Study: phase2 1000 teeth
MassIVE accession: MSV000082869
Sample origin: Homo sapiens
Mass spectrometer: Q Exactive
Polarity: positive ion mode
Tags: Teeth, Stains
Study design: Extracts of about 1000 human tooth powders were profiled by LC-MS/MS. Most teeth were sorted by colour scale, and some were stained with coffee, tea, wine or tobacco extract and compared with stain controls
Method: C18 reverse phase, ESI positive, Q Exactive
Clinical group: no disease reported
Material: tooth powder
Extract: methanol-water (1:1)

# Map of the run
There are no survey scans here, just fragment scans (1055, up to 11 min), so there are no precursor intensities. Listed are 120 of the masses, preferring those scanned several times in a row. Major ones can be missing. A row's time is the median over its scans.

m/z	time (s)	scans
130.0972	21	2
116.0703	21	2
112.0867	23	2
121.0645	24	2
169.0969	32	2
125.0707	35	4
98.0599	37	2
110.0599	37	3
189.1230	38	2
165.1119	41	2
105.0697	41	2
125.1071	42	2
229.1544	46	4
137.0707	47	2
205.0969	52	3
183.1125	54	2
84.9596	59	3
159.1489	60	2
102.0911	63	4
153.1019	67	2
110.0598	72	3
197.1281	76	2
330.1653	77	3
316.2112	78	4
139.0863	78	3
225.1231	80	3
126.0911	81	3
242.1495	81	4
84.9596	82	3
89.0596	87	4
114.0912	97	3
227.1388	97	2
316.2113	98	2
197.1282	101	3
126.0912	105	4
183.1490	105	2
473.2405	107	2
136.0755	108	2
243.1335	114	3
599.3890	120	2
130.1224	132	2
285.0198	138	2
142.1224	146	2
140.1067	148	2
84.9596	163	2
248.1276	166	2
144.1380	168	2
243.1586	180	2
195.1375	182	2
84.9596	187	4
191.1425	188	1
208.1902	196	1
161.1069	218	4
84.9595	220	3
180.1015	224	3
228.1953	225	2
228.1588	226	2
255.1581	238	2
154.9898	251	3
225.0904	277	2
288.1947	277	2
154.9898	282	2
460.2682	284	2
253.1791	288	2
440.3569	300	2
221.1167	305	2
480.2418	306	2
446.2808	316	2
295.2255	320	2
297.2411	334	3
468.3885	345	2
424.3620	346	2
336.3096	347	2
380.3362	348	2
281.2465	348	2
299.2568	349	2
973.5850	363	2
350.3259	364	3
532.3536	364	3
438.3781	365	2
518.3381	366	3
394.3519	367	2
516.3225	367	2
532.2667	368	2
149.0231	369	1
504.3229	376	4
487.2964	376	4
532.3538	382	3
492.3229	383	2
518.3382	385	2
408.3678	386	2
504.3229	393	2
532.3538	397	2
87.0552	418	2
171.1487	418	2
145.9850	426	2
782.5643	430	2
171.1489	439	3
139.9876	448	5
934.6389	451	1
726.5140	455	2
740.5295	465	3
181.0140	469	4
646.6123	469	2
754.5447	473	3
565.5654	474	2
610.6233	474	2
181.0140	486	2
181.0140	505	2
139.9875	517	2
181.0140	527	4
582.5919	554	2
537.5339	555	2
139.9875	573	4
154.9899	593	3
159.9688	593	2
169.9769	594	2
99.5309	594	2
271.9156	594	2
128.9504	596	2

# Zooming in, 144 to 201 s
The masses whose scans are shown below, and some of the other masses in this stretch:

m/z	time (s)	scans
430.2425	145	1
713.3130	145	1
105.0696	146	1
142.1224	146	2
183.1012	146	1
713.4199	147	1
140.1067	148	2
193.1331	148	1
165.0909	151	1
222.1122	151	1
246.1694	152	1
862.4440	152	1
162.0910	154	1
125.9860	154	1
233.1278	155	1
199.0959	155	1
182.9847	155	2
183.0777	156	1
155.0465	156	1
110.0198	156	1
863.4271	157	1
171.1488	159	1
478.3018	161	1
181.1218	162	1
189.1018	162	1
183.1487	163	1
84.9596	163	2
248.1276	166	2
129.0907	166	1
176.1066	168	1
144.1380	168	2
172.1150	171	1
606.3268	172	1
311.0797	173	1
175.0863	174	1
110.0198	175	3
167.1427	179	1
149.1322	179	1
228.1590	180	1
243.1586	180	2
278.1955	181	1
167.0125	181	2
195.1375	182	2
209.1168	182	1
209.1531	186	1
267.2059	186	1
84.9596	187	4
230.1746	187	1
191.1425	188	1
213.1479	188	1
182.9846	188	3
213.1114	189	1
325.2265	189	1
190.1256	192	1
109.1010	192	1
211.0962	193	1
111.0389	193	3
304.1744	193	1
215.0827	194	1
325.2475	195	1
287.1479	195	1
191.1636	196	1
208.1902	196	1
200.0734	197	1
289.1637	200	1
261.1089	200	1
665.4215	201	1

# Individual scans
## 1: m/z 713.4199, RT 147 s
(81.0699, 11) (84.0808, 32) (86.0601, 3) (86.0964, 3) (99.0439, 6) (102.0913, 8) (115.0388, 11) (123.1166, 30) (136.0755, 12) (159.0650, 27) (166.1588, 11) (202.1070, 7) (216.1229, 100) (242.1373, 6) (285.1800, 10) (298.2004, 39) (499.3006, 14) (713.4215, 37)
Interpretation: Best ion formula, uncertain: C36H61N2O12+.
Peak assignments:
  81.0699 C6H9+
  84.0808 C5H10N+
  99.0439 C5H7O2+
  102.0913 C5H12NO+
  115.0388 C5H7O3+
  123.1166 C9H15+
  136.0755 C8H10NO+
  159.0650 C7H11O4+
  166.1588 C11H20N+
  202.1070 C9H16NO4+
  216.1229 C10H18NO4+
  242.1373 C12H20NO4+
  285.1800 C14H25N2O4+
  298.2004 C16H28NO4+
  499.3006 C25H43N2O8+
  713.4215 C36H61N2O12+ precursor

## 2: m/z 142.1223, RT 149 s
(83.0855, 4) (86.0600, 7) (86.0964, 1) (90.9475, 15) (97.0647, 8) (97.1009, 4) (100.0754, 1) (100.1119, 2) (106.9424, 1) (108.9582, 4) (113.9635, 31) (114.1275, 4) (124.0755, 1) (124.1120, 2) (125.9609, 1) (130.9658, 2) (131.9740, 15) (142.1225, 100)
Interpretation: Best ion formula, uncertain: C8H16NO+.

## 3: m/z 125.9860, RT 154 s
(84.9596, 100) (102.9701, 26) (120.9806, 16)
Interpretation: Reads as calcium adduct ion (CaC3H4NO2+).

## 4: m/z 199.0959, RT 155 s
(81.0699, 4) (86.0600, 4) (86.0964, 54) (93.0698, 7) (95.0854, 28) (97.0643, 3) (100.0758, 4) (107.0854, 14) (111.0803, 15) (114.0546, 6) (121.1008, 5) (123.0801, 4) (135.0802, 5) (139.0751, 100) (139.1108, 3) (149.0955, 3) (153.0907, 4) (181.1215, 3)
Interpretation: Mass differences fit C2H4O2 to 139.0751. Fragments with one fitting formula: 111.0803 C7H11O+, 107.0854 C8H11+, 95.0854 C7H11+, 93.0698 C7H9+.

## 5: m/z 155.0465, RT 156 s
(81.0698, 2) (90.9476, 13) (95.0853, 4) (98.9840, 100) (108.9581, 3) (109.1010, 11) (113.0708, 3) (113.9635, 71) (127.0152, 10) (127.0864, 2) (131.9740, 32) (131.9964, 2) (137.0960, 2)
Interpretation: Best ion formula, uncertain: C4H12O4P+. May be an in-source fragment. Much of the strong signal is not assigned to this ion.

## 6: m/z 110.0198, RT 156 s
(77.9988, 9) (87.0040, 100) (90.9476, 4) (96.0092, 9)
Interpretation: Reads as inorganic or metal-containing ion. This scan alone may not settle the call.

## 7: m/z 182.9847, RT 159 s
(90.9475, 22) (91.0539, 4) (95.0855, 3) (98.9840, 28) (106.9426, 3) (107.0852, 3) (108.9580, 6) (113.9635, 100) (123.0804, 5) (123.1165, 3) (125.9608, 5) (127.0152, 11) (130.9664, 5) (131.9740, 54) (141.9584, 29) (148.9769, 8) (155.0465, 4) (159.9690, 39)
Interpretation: Reads as inorganic or metal-containing ion.

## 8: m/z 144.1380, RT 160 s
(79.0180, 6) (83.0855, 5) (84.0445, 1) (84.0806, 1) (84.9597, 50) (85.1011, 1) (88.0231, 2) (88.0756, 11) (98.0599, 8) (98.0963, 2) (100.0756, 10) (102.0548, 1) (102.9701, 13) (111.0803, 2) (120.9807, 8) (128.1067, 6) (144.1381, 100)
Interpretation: Best ion formula, uncertain: C8H18NO+.

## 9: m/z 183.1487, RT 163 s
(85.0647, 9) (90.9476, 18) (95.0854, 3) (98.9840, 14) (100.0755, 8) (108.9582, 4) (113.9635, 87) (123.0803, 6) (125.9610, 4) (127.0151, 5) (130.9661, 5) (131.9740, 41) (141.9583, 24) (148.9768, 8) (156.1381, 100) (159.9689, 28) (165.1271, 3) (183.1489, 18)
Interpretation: Composition C10H19N2O+; not identified further. This scan alone may not settle the call. Much of the strong signal is not assigned to this ion.

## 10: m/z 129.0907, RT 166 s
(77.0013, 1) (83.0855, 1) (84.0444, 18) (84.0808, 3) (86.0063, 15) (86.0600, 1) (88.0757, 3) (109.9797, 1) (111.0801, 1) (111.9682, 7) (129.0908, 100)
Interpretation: Fragments with one fitting formula: 88.0757 C4H10NO+, 86.0600 C4H8NO+, 84.0808 C5H10N+, 84.0444 C4H6NO+, 83.0855 C6H11+. Possible markers: 84.0808 (lysine or pipecolate immonium), 84.0444 (glutamate or glutamine fragment).

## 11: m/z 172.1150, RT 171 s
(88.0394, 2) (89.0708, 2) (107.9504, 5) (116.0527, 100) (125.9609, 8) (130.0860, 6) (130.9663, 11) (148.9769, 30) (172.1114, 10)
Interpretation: Composition C9H18NS+; not identified further. This scan alone may not settle the call.
Peak assignments:
  116.0527 C5H10NS+ loss of C4H8
Candidates for C9H17NS [M+H]+, with the chance of each:
  CC1=NC(CC(C)C)SC1C, p=0.08
  CCC(C)CCCCN=C=S (in silico), p=0.03
  none of these, p=0.89

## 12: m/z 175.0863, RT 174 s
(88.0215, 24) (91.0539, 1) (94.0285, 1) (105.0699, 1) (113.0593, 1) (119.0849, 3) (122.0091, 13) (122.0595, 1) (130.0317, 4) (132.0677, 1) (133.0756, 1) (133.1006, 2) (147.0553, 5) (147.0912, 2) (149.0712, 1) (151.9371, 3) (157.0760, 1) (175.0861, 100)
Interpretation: Best ion formula, uncertain: C10H11N2O+. This spectrum alone may not be enough to confirm it.

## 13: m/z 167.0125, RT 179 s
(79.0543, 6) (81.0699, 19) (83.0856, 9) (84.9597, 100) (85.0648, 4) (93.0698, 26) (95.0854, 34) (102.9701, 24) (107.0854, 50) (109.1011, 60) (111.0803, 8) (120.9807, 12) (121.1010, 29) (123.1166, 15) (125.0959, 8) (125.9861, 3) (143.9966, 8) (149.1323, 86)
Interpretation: Reads as calcium adduct ion (CaC5H7N2O2+).

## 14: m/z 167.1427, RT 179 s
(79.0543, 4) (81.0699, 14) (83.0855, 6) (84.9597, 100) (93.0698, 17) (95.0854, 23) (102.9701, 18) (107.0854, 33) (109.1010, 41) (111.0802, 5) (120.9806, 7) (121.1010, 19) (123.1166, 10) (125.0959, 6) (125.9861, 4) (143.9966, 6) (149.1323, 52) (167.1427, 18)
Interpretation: Composition C11H19O+; not identified further.
Peak assignments:
  81.0699 C6H9+ loss of C5H10O
  83.0855 C6H11+ loss of C5H8O
  93.0698 C7H9+ loss of C4H10O
  95.0854 C7H11+ loss of C4H8O
  107.0854 C8H11+ loss of C3H8O
  109.1010 C8H13+ loss of C3H6O
  111.0802 C7H11O+ loss of C4H8
  121.1010 C9H13+ loss of C2H6O
  123.1166 C9H15+ loss of C2H4O
  125.0959 C8H13O+ loss of C3H6
  149.1323 C11H17+ loss of H2O
  167.1427 C11H19O+ precursor

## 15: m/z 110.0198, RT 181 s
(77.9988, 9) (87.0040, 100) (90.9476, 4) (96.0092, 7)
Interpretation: Reads as inorganic or metal-containing ion. This scan alone may not settle the call.

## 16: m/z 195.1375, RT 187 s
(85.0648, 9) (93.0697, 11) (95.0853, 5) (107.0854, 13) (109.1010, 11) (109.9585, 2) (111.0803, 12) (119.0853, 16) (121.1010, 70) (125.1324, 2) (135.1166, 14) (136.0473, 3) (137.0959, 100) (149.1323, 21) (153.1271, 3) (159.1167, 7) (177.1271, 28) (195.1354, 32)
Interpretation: Composition C12H19O2+; not identified further.
Peak assignments:
  85.0648 C5H9O+ loss of C7H10O
  93.0697 C7H9+ loss of C5H10O2
  95.0853 C7H11+ loss of C5H8O2
  107.0854 C8H11+ loss of C4H8O2
  109.1010 C8H13+ loss of C4H6O2
  111.0803 C7H11O+ loss of C5H8O
  119.0853 C9H11+ loss of C3H8O2
  121.1010 C9H13+ loss of C3H6O2
  135.1166 C10H15+ loss of C2H4O2
  137.0959 C9H13O+ loss of C3H6O
  149.1323 C11H17+ loss of CH2O2
  159.1167 C12H15+ loss of 2 H2O
  177.1271 C12H17O+ loss of H2O
  195.1354 C12H19O2+ precursor

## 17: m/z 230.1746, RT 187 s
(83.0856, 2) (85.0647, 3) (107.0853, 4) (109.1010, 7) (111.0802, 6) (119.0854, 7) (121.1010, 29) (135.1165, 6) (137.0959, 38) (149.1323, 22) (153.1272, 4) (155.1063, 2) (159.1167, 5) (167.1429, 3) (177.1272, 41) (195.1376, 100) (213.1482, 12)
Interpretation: Likely formula C12H20O3 ([M+NH4]+, ion C12H24NO3+).
Peak assignments:
  109.1010 C8H13+ loss of C4H11NO3
  111.0802 C7H11O+ loss of C5H13NO2
  119.0854 C9H11+
  121.1010 C9H13+
  135.1165 C10H15+
  137.0959 C9H13O+
  149.1323 C11H17+
  153.1272 C10H17O+ loss of C2H7NO2
  159.1167 C12H15+
  177.1272 C12H17O+ loss of 2 H2O + NH3
  195.1376 C12H19O2+ loss of H2O + NH3
  213.1482 C12H21O3+ loss of NH3

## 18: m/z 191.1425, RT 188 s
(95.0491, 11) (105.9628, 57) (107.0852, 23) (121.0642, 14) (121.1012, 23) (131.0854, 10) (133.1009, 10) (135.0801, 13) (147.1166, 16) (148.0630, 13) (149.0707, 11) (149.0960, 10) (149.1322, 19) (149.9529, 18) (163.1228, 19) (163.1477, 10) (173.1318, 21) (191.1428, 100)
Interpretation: Composition C13H19O+; not identified further.
Peak assignments:
  95.0491 C6H7O+ loss of C7H12
  107.0852 C8H11+ loss of C5H8O
  121.0642 C8H9O+ loss of C5H10
  121.1012 C9H13+ loss of C4H6O
  131.0854 C10H11+ loss of C3H8O
  133.1009 C10H13+ loss of C3H6O
  135.0801 C9H11O+ loss of C4H8
  147.1166 C11H15+ loss of C2H4O
  149.0960 C10H13O+ loss of C3H6
  149.1322 C11H17+ loss of C2H2O
  163.1477 C12H19+ loss of CO
  173.1318 C13H17+ loss of H2O
  191.1428 C13H19O+ precursor

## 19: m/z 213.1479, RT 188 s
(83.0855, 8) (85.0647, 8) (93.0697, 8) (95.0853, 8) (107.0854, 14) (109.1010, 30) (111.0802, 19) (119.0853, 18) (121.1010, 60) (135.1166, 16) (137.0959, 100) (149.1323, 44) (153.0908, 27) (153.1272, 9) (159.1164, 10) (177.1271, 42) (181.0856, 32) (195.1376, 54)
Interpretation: Elutes with scan 17, and the two masses fit one molecule, C12H20O3, as [M+NH4]+ there and [M+H]+ here. That would make the ion C12H21O3+.
Peak assignments:
  83.0855 C6H11+ loss of C6H10O3
  85.0647 C5H9O+ loss of C7H12O2
  93.0697 C7H9+ loss of C5H12O3
  95.0853 C7H11+ loss of C5H10O3
  107.0854 C8H11+ loss of C4H10O3
  109.1010 C8H13+ loss of C4H8O3
  111.0802 C7H11O+ loss of C5H10O2
  119.0853 C9H11+
  121.1010 C9H13+ loss of C3H8O3
  135.1166 C10H15+ loss of C2H6O3
  137.0959 C9H13O+ loss of C3H8O2
  149.1323 C11H17+ loss of CH2O2 + H2O
  153.0908 C9H13O2+ loss of C3H8O
  153.1272 C10H17O+ loss of C2H4O2
  159.1164 C12H15+ loss of 3 H2O
  177.1271 C12H17O+ loss of 2 H2O
  195.1376 C12H19O2+ loss of H2O

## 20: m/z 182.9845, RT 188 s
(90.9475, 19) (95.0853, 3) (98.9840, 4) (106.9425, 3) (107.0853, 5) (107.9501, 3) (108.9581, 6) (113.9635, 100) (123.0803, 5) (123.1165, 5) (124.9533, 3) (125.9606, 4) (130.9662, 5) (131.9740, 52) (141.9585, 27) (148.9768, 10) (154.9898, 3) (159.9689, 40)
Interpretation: Reads as inorganic or metal-containing ion.

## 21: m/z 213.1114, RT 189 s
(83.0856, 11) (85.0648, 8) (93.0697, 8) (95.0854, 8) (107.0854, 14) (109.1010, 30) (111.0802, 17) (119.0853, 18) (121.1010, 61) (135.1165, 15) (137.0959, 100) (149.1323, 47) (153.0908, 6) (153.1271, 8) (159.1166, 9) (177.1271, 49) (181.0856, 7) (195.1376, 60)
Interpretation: Composition C11H17O4+; not identified further.
Peak assignments:
  83.0856 C6H11+ loss of C5H6O4
  85.0648 C5H9O+ loss of C6H8O3
  93.0697 C7H9+ loss of C4H8O4
  95.0854 C7H11+ loss of C4H6O4
  107.0854 C8H11+ loss of C3H6O4
  109.1010 C8H13+ loss of C3H4O4
  111.0802 C7H11O+ loss of C4H6O3
  119.0853 C9H11+ loss of C2H6O4
  121.1010 C9H13+ loss of C2H4O4
  135.1165 C10H15+ loss of CH2O4
  137.0959 C9H13O+ loss of C2H4O3
  153.0908 C9H13O2+ loss of C2H4O2
  181.0856 C10H13O3+ loss of CH4O

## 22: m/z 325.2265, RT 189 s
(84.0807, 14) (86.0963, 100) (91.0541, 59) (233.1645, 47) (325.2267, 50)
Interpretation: [M]+, C21H29N2O, CC[N+](CC)(CC(=O)Nc1c(C)cccc1C)Cc1ccccc1, Denatonium [level 2].
Peak assignments:
  84.0807 C5H10N+
  86.0963 C5H12N+
  91.0541 C7H7+ benzyl/tropylium
  233.1645 C14H21N2O+ loss of C7H8
  325.2267 C21H29N2O+ precursor

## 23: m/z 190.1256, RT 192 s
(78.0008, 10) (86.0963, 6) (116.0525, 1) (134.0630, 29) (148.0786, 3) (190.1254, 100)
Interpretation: Likely formula C9H19NOS ([M+H]+, ion C9H20NOS+).
Peak assignments:
  78.0008 CH4NOS+ loss of C8H16
  86.0963 C5H12N+ loss of C4H8OS
  134.0630 C5H12NOS+ loss of C4H8
  148.0786 C6H14NOS+ loss of C3H6
  190.1254 C9H20NOS+ precursor

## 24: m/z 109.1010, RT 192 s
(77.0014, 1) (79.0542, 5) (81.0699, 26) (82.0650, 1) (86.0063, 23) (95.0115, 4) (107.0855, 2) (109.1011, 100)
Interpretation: Composition C8H13+; not identified further. May be an in-source fragment.
Peak assignments:
  79.0542 C6H7+ loss of C2H6
  81.0699 C6H9+ loss of C2H4
  109.1011 C8H13+ precursor

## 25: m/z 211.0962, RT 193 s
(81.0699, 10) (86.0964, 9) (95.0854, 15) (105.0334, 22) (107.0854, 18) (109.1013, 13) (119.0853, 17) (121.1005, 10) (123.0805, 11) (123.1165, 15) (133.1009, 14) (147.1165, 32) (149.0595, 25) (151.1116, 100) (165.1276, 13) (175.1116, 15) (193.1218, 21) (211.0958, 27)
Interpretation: Composition C11H15O4+; not identified further.
Peak assignments:
  81.0699 C6H9+ loss of C5H6O4
  95.0854 C7H11+ loss of C4H4O4
  105.0334 C7H5O+ loss of C4H10O3
  107.0854 C8H11+ loss of C3H4O4
  109.1013 C8H13+ loss of C3H2O4
  119.0853 C9H11+ loss of C2H4O4
  121.1005 C9H13+ loss of C2H2O4
  123.0805 C8H11O+ loss of C3H4O3
  123.1165 C9H15+ loss of C2O4
  133.1009 C10H13+ loss of CH2O4
  149.0595 C9H9O2+ loss of C2H6O2
  211.0958 C11H15O4+ precursor

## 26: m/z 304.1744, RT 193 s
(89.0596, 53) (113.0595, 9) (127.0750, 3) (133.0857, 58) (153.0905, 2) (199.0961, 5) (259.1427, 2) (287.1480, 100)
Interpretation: Composition C14H26NO6+; not identified further.
Peak assignments:
  89.0596 C4H9O2+
  113.0595 C6H9O2+ loss of C8H17NO4
  133.0857 C6H13O3+ loss of C8H13NO3
  199.0961 C10H15O4+ loss of C4H11NO2
  287.1480 C14H23O6+ loss of NH3

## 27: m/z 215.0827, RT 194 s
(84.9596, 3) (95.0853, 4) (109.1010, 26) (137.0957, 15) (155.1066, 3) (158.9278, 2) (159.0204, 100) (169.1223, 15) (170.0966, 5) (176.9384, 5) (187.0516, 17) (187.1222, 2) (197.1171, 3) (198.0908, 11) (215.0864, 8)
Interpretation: Tentatively diethoxyphosphorylbenzene, CCOP(=O)(OCC)c1ccccc1 (C10H15O3P, [M+H]+).
Peak assignments:
  95.0853 C7H11+ loss of C3H5O3P
  109.1010 C8H13+ loss of C2H3O3P
  159.0204 C6H8O3P+ loss of C4H8
  187.0516 C8H12O3P+ loss of C2H4
Candidates for C10H15O3P [M+H]+, with the chance of each:
  diethoxyphosphorylbenzene, CCOP(=O)(OCC)c1ccccc1, p=0.53
  none of these, p=0.47

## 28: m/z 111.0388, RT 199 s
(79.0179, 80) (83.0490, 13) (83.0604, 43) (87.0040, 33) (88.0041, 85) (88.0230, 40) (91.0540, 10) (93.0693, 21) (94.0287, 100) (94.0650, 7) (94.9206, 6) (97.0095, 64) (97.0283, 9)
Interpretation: Unassigned.

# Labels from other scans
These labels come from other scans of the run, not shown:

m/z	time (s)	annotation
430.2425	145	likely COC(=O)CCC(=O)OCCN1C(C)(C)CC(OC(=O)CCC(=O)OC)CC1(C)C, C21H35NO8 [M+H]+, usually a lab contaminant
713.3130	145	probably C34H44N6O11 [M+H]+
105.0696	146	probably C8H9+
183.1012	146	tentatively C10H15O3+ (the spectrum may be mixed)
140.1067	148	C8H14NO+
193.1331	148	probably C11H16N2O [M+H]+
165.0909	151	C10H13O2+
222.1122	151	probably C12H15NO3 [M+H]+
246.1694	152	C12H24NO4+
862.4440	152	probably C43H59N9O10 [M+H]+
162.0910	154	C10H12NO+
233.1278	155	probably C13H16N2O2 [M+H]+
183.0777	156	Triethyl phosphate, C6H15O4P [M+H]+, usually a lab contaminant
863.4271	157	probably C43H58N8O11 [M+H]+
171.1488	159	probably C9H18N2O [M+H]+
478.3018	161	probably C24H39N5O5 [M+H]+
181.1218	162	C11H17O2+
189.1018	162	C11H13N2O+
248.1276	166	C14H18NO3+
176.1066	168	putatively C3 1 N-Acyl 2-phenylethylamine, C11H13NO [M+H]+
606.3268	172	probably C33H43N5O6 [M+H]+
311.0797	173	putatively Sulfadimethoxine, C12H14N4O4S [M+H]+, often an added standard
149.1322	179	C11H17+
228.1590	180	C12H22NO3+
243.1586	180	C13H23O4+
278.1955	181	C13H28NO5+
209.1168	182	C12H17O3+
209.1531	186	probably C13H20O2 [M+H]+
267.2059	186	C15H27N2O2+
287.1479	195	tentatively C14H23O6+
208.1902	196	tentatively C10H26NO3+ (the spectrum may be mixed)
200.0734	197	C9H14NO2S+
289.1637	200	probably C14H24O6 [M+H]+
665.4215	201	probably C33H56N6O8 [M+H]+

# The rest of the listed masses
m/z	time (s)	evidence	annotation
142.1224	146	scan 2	tentatively C8H16NO+
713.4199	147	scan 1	tentatively C36H61N2O12+
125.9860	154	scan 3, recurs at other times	probably a calcium adduct ion (perhaps background, or a peak's tail)
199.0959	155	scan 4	unlabelled
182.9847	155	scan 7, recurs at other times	probably an inorganic or metal-containing ion (perhaps background, or a peak's tail)
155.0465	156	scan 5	tentatively C4H12O4P+ (the spectrum may be mixed)
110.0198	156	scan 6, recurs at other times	probably an inorganic or metal-containing ion (perhaps background, or a peak's tail)
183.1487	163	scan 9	probably C10H19N2O+ (the spectrum may be mixed)
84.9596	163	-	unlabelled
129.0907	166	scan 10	unlabelled
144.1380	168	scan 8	tentatively C8H18NO+
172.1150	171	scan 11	probably C9H18NS+
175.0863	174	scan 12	tentatively C10H11N2O+
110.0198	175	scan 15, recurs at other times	probably an inorganic or metal-containing ion (perhaps background, or a peak's tail)
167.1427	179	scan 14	C11H19O+
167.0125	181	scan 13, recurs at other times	probably a calcium adduct ion (perhaps background, or a peak's tail)
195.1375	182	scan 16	C12H19O2+
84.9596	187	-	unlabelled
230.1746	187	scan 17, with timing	probably [M+NH4]+ of the molecule that gives 213.1479 (C12H20O3)
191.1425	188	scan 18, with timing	probably [M+H-H2O]+ of the molecule that gives 209.1531 (C13H20O2)
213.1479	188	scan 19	probably C12H20O3 [M+H]+
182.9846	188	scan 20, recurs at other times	probably an inorganic or metal-containing ion (perhaps background, or a peak's tail)
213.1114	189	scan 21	C11H17O4+
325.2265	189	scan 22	putatively Denatonium, C21H29N2O [M]+, usually a lab contaminant
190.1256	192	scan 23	probably C9H19NOS [M+H]+
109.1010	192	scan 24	C8H13+
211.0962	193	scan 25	C11H15O4+
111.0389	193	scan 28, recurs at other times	unlabelled (perhaps background, or a peak's tail)
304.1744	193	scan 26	C14H26NO6+
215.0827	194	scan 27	tentatively diethoxyphosphorylbenzene, C10H15O3P [M+H]+
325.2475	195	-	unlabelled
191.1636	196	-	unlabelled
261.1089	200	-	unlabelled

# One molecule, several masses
- At 186 s, 2 masses probably come from one molecule, C13H20O2: 209.1531 [M+H]+ and 191.1425 [M+H-H2O]+.
- At 188 s, 2 masses probably come from one molecule, C12H20O3: 213.1479 [M+H]+ and 230.1746 [M+NH4]+.